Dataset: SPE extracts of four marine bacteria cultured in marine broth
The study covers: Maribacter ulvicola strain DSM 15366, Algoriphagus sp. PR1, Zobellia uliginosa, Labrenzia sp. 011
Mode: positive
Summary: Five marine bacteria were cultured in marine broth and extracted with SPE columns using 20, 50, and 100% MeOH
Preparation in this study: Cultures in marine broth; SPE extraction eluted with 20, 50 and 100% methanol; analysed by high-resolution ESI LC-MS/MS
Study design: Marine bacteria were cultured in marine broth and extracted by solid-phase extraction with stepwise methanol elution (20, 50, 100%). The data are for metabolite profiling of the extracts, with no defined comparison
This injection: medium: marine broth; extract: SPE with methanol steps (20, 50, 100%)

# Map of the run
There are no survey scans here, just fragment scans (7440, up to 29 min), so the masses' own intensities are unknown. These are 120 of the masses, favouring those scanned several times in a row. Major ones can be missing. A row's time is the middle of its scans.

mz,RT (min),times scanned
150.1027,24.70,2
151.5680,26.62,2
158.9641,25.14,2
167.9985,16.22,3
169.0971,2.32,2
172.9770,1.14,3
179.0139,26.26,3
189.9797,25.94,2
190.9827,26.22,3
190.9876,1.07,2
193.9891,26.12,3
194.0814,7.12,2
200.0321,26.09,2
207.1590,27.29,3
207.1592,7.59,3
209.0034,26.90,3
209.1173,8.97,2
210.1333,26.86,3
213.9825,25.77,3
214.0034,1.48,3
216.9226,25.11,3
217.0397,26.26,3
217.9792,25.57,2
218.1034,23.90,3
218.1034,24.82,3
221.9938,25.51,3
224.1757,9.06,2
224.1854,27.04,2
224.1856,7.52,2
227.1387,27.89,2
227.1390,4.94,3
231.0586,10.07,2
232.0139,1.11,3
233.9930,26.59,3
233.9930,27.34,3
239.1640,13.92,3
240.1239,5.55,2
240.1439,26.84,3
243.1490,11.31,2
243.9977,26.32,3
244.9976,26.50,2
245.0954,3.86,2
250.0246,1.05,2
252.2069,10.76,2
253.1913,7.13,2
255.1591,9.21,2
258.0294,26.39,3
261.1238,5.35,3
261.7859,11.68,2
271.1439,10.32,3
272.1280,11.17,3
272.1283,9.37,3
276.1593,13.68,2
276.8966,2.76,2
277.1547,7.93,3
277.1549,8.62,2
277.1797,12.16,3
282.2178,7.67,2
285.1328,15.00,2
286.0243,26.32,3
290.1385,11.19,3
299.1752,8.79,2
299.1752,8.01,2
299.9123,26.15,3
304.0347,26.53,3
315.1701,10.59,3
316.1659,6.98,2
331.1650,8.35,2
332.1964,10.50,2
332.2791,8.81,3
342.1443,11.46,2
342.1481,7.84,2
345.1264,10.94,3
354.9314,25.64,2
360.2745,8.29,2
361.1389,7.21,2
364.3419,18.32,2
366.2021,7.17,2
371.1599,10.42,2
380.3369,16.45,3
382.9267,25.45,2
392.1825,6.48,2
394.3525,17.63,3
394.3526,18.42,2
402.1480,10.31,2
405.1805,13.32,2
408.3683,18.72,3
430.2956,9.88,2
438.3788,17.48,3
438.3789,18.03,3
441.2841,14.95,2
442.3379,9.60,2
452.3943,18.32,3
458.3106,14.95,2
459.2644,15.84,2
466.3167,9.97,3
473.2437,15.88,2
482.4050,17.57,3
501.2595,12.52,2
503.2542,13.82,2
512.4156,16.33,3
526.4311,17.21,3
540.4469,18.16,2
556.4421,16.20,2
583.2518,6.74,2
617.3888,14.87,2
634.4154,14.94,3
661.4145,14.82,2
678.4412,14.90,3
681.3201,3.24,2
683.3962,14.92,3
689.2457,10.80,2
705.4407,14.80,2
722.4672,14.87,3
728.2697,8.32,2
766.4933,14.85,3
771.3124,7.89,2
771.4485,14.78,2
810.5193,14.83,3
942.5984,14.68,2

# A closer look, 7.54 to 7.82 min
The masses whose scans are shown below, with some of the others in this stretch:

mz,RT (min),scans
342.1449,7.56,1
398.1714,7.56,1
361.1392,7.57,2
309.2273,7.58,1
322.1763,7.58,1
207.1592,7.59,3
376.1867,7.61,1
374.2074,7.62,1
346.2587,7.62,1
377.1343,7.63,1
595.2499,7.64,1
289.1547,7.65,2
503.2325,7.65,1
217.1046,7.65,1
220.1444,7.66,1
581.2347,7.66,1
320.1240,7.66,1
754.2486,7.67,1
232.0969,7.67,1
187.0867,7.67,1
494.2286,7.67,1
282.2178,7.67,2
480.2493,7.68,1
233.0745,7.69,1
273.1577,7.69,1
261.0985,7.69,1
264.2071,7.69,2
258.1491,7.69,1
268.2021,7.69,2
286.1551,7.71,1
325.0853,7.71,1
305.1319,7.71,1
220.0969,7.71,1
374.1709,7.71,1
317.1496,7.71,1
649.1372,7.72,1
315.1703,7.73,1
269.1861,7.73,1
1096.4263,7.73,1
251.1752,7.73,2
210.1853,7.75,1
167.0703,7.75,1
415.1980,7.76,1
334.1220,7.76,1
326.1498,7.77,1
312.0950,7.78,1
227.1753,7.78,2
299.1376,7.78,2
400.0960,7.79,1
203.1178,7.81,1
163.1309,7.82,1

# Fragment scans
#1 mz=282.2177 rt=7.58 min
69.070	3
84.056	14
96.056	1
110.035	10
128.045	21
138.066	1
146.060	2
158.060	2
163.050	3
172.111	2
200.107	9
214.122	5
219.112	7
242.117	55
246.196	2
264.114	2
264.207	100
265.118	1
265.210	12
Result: C15H28N3O2+; most likely C15H27N3O2 as [M+H]+. No structure assigned.
Annotated peaks:
264.207: C15H26N3O+
128.045: C4H6N3O2+
110.035: C4H4N3O+
84.056: C3H6N3+

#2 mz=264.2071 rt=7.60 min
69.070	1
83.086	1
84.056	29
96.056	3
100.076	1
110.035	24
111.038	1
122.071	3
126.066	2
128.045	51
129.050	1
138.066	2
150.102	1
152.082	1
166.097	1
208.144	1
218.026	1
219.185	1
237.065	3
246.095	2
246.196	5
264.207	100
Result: Elutes with scan 1, and the two masses fit one molecule, C15H27N3O2, as [M+H]+ there and [M+H-H2O]+ here. So this ion is probably C15H26N3O+.
Annotated peaks:
264.207: precursor
246.196: C15H24N3+
138.066: C6H8N3O+
122.071: C6H8N3+
110.035: C4H4N3O+
96.056: C4H6N3+
84.056: C3H6N3+

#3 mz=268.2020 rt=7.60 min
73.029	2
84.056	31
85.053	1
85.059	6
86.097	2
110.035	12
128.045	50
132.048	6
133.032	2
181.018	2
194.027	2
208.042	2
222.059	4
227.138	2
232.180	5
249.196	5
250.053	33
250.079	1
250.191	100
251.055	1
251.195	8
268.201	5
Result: C14H26N3O2+; most likely C14H25N3O2 as [M+H]+. No structure assigned.
Annotated peaks:
268.201: precursor
250.191: C14H24N3O+
232.180: C14H22N3+
128.045: C4H6N3O2+
110.035: C4H4N3O+
84.056: C3H6N3+

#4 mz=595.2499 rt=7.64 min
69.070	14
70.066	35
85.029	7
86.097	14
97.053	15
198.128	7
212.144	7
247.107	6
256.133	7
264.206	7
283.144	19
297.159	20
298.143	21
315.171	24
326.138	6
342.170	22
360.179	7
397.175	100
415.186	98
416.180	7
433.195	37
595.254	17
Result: Tentative composition C28H39N2O12+.
Annotated peaks:
595.254: precursor
433.195: C22H29N2O7+
415.186: C22H27N2O6+
397.175: C22H25N2O5+
360.179: C20H26NO5+
342.170: C20H24NO4+
326.138: C19H20NO4+
315.171: C18H23N2O3+
298.143: C18H20NO3+
297.159: C18H21N2O2+
283.144: C17H19N2O2+
256.133: C16H18NO2+
247.107: C13H15N2O3+
212.144: C15H18N+
198.128: C14H16N+
86.097: C5H12N+
85.029: C4H5O2+
70.066: C4H8N+
69.070: C5H9+

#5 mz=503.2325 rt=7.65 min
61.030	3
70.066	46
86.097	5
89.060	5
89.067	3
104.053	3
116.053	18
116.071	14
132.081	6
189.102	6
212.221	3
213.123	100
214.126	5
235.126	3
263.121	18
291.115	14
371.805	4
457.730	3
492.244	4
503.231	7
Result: Fragments with one fitting formula: 132.081 C9H10N+, 116.071 C5H10NO2+, 70.066 C4H8N+. Commonly read as 70.066 (proline immonium), though other structures fit.

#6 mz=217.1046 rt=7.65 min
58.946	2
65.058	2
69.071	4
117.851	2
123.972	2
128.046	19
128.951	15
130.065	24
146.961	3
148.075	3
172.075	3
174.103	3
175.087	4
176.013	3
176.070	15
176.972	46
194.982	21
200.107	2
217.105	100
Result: No confident match or formula.

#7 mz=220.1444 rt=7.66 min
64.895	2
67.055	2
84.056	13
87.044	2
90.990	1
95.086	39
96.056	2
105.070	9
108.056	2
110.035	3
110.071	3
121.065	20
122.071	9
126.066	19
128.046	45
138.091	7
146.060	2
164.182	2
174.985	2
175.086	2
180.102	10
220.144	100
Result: Fragments with one fitting formula: 121.065 C8H9O+, 110.035 C4H4N3O+, 105.070 C8H9+, 95.086 C7H11+.

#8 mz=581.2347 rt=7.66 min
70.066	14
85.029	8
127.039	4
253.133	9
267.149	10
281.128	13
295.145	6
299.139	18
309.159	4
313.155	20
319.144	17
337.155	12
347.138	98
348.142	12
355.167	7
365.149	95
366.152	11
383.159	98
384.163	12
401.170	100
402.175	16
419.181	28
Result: Losses from the precursor: C6H10O5 to 419.181, C6H12O6 to 401.170. Fragments with one fitting formula: 85.029 C4H5O2+, 70.066 C4H8N+.

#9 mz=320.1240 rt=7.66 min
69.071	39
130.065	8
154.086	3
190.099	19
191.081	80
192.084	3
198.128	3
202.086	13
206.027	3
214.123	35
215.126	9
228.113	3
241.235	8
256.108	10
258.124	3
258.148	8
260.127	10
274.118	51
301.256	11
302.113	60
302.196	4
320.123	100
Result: Tentative composition C15H18N3O5+.
Annotated peaks:
320.123: precursor
302.113: C15H16N3O4+
274.118: C14H16N3O3+
258.124: C14H16N3O2+
256.108: C14H14N3O2+
214.123: C14H16NO+
202.086: C12H12NO2+
191.081: C10H11N2O2+
190.099: C12H14O2+•
130.065: C9H8N+
69.071: C5H9+

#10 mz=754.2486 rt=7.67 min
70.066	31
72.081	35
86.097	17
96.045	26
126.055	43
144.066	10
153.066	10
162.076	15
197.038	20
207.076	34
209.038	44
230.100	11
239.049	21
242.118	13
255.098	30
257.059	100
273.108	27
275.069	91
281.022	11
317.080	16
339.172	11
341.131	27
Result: Fragments with one fitting formula: 144.066 C6H10NO3+, 126.055 C6H8NO2+, 96.045 C5H6NO+, 86.097 C5H12N+, 72.081 C4H10N+, 70.066 C4H8N+. Commonly read as 86.097 (leucine or isoleucine immonium), 70.066 (proline immonium), though other structures fit.

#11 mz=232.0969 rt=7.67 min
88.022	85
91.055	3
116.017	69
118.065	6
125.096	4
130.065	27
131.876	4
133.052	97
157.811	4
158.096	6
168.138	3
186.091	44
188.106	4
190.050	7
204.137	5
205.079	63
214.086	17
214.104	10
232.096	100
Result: Tentative composition C13H14NO3+.

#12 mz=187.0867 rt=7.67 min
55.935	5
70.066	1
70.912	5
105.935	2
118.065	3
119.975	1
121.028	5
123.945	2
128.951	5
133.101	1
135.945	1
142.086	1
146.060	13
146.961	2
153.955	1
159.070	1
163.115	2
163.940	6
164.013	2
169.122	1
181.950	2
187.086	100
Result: Tentative composition C11H11N2O+.

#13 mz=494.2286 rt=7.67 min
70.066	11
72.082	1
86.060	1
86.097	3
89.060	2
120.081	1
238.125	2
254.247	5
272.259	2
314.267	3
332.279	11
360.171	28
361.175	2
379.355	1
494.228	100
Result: Fragments with one fitting formula: 89.060 C4H9O2+, 86.097 C5H12N+, 70.066 C4H8N+. Commonly read as 70.066 (proline immonium), though other structures fit.

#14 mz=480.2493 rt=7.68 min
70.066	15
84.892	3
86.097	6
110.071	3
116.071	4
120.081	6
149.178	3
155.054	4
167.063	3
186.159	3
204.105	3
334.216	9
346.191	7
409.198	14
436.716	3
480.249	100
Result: Fragments with one fitting formula: 120.081 C8H10N+, 116.071 C5H10NO2+, 86.097 C5H12N+, 70.066 C4H8N+. Commonly read as 120.081 (phenylalanine immonium), 86.097 (leucine or isoleucine immonium), 70.066 (proline immonium), though other structures fit.

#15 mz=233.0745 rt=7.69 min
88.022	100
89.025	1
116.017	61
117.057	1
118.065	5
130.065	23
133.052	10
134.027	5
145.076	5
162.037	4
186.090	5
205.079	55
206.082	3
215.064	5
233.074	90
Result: C12H13N2OS+; most likely C12H12N2OS as [M+H]+. No structure assigned.
Structure candidates for C12H12N2OS [M+H]+, most likely first:
O=C1NCCSC1c1c[nH]c2ccccc12 (in silico): 0.08
O=C1SCCNC1c1c[nH]c2ccccc12 (in silico): 0.05
O=CN1CCSC1c1c[nH]c2ccccc12 (in silico): 0.04
other: 0.83
Annotated peaks:
233.074: precursor
215.064: C12H11N2S+
205.079: C11H13N2S+
186.090: C12H12NO+
145.076: C9H9N2+
133.052: C8H7NO+•
130.065: C9H8N+
118.065: C8H8N+
116.017: C4H6NOS+
88.022: C3H6NS+

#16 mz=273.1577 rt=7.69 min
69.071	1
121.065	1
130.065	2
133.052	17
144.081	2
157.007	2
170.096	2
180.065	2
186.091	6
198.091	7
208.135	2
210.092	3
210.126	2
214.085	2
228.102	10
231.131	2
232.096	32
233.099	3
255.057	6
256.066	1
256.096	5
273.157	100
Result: Composition C14H22N2NaO2+; not identified further. This ion alone may not settle the call.

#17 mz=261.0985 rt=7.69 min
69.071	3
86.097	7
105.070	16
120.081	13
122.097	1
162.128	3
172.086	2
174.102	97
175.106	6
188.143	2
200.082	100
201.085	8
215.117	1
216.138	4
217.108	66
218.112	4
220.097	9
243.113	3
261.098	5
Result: C12H13N4O3+; most likely C12H12N4O3 as [M+H]+. No structure assigned.
Annotated peaks:
261.098: precursor
217.108: C11H13N4O+
200.082: C11H10N3O+
174.102: C10H12N3+
120.081: C8H10N+
105.070: C8H9+

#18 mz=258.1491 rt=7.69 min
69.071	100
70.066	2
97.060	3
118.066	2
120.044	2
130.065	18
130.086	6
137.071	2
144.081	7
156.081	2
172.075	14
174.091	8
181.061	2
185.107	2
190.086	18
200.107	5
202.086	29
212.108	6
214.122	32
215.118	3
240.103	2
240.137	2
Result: C16H20NO2+; most likely C16H19NO2 as [M+H]+. No structure assigned. Likely class: Indoles and derivatives.
Structure candidates for C16H19NO2 [M+H]+, most likely first:
CC(C)=CCOC(=O)CCc1c[nH]c2ccccc12 (in silico): 0.09
3-[1-(3-methylbut-2-enyl)indol-3-yl]propanoic acid, CC(C)=CCn1cc(CCC(=O)O)c2ccccc21: 0.04
other: 0.87
Annotated peaks:
214.122: C14H16NO+
212.108: C14H14NO+
202.086: C12H12NO2+
200.107: C13H14NO+
190.086: C11H12NO2+
174.091: C11H12NO+
172.075: C11H10NO+
144.081: C10H10N+
130.086: C6H12NO2+
130.065: C9H8N+
69.071: C5H9+

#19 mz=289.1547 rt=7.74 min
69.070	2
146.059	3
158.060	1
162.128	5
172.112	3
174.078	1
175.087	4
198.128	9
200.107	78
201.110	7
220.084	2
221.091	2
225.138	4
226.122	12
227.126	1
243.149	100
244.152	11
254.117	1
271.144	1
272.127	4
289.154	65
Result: C16H21N2O3+; most likely C16H20N2O3 as [M+H]+. No structure assigned.
Structure candidates for C16H20N2O3 [M+H]+, most likely first:
CC(C)=CCc1cc(O)c2c(CC(N)C(=O)O)c[nH]c2c1: 0.06
C=CC(C)(C)C1(CC(N)C(=O)O)C(=O)Nc2ccccc21 (in silico): 0.05
other: 0.89
Annotated peaks:
289.154: precursor
272.127: C16H18NO3+
243.149: C15H19N2O+
226.122: C15H16NO+
200.107: C13H14NO+
198.128: C14H16N+
175.087: C10H11N2O+
162.128: C11H16N+

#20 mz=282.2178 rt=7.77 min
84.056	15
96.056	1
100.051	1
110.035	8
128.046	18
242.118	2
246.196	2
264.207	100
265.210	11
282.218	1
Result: C15H28N3O2+; most likely C15H27N3O2 as [M+H]+. No structure assigned.
Annotated peaks:
282.218: precursor
264.207: C15H26N3O+
128.046: C4H6N3O2+
110.035: C4H4N3O+
84.056: C3H6N3+

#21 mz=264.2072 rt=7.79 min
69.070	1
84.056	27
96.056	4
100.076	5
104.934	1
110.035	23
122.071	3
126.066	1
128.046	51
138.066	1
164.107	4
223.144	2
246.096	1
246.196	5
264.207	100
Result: This mass peaks at the same time as that of scan 1, and together they fit one molecule, C15H27N3O2, as [M+H]+ there and [M+H-H2O]+ here. So this ion is probably C15H26N3O+.
Annotated peaks:
264.207: precursor
246.196: C15H24N3+
164.107: C10H14NO+
122.071: C6H8N3+
110.035: C4H4N3O+
100.076: C5H10NO+
96.056: C4H6N3+
84.056: C3H6N3+

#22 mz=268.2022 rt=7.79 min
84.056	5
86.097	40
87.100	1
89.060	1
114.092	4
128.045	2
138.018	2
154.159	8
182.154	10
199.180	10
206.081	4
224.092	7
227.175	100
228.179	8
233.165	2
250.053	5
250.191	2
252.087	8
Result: Tentative composition C14H26N3O2+. This scan alone may not settle the call.
Annotated peaks:
227.175: C12H23N2O2+
199.180: C11H23N2O+
182.154: C11H20NO+
154.159: C10H20N+
86.097: C5H12N+
84.056: C3H6N3+

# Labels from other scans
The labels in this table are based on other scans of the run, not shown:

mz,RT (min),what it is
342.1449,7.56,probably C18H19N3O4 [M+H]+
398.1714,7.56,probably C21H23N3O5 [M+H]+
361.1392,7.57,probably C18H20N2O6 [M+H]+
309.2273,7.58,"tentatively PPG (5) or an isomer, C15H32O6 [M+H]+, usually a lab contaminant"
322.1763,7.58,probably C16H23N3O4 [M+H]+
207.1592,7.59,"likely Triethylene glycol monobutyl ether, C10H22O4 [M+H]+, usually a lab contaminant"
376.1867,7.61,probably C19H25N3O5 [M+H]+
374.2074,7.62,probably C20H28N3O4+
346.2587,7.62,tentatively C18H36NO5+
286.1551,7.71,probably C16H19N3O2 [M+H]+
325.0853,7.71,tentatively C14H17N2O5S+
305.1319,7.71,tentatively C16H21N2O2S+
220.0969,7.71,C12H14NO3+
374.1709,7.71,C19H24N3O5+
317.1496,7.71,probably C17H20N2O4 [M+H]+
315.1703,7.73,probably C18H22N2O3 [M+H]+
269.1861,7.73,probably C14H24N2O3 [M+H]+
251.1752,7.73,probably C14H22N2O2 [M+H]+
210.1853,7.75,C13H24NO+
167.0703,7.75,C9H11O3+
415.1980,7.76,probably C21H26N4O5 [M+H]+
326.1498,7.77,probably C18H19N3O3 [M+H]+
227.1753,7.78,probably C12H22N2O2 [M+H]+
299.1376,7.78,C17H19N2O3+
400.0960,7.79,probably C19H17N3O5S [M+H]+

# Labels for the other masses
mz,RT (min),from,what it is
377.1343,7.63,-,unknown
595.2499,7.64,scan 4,tentatively C28H39N2O12+
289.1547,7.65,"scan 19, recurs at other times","probably C16H20N2O3 [M+H]+ (perhaps background, or a peak's tail)"
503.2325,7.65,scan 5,unknown
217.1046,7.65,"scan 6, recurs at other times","unknown (perhaps background, or a peak's tail)"
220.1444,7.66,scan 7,unknown
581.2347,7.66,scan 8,unknown
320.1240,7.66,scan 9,tentatively C15H18N3O5+
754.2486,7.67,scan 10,unknown
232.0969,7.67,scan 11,tentatively C13H14NO3+
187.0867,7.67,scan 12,tentatively C11H11N2O+
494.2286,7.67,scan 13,unknown
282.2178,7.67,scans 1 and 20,probably C15H27N3O2 [M+H]+
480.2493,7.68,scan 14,unknown
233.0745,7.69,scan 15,probably C12H12N2OS [M+H]+
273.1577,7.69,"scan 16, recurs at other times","probably C14H22N2NaO2+ (perhaps background, or a peak's tail)"
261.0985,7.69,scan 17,probably C12H12N4O3 [M+H]+
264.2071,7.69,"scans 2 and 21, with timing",probably [M+H-H2O]+ of the molecule that gives 282.2178 (C15H27N3O2)
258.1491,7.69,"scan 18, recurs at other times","probably C16H19NO2 [M+H]+ (perhaps background, or a peak's tail)"
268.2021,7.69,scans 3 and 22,probably C14H25N3O2 [M+H]+
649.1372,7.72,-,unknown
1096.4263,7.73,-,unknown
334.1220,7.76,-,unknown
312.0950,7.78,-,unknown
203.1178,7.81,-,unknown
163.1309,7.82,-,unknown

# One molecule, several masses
- At 7.67 min, 2 masses probably come from one molecule, C15H27N3O2: 282.2178 [M+H]+ and 264.2071 [M+H-H2O]+.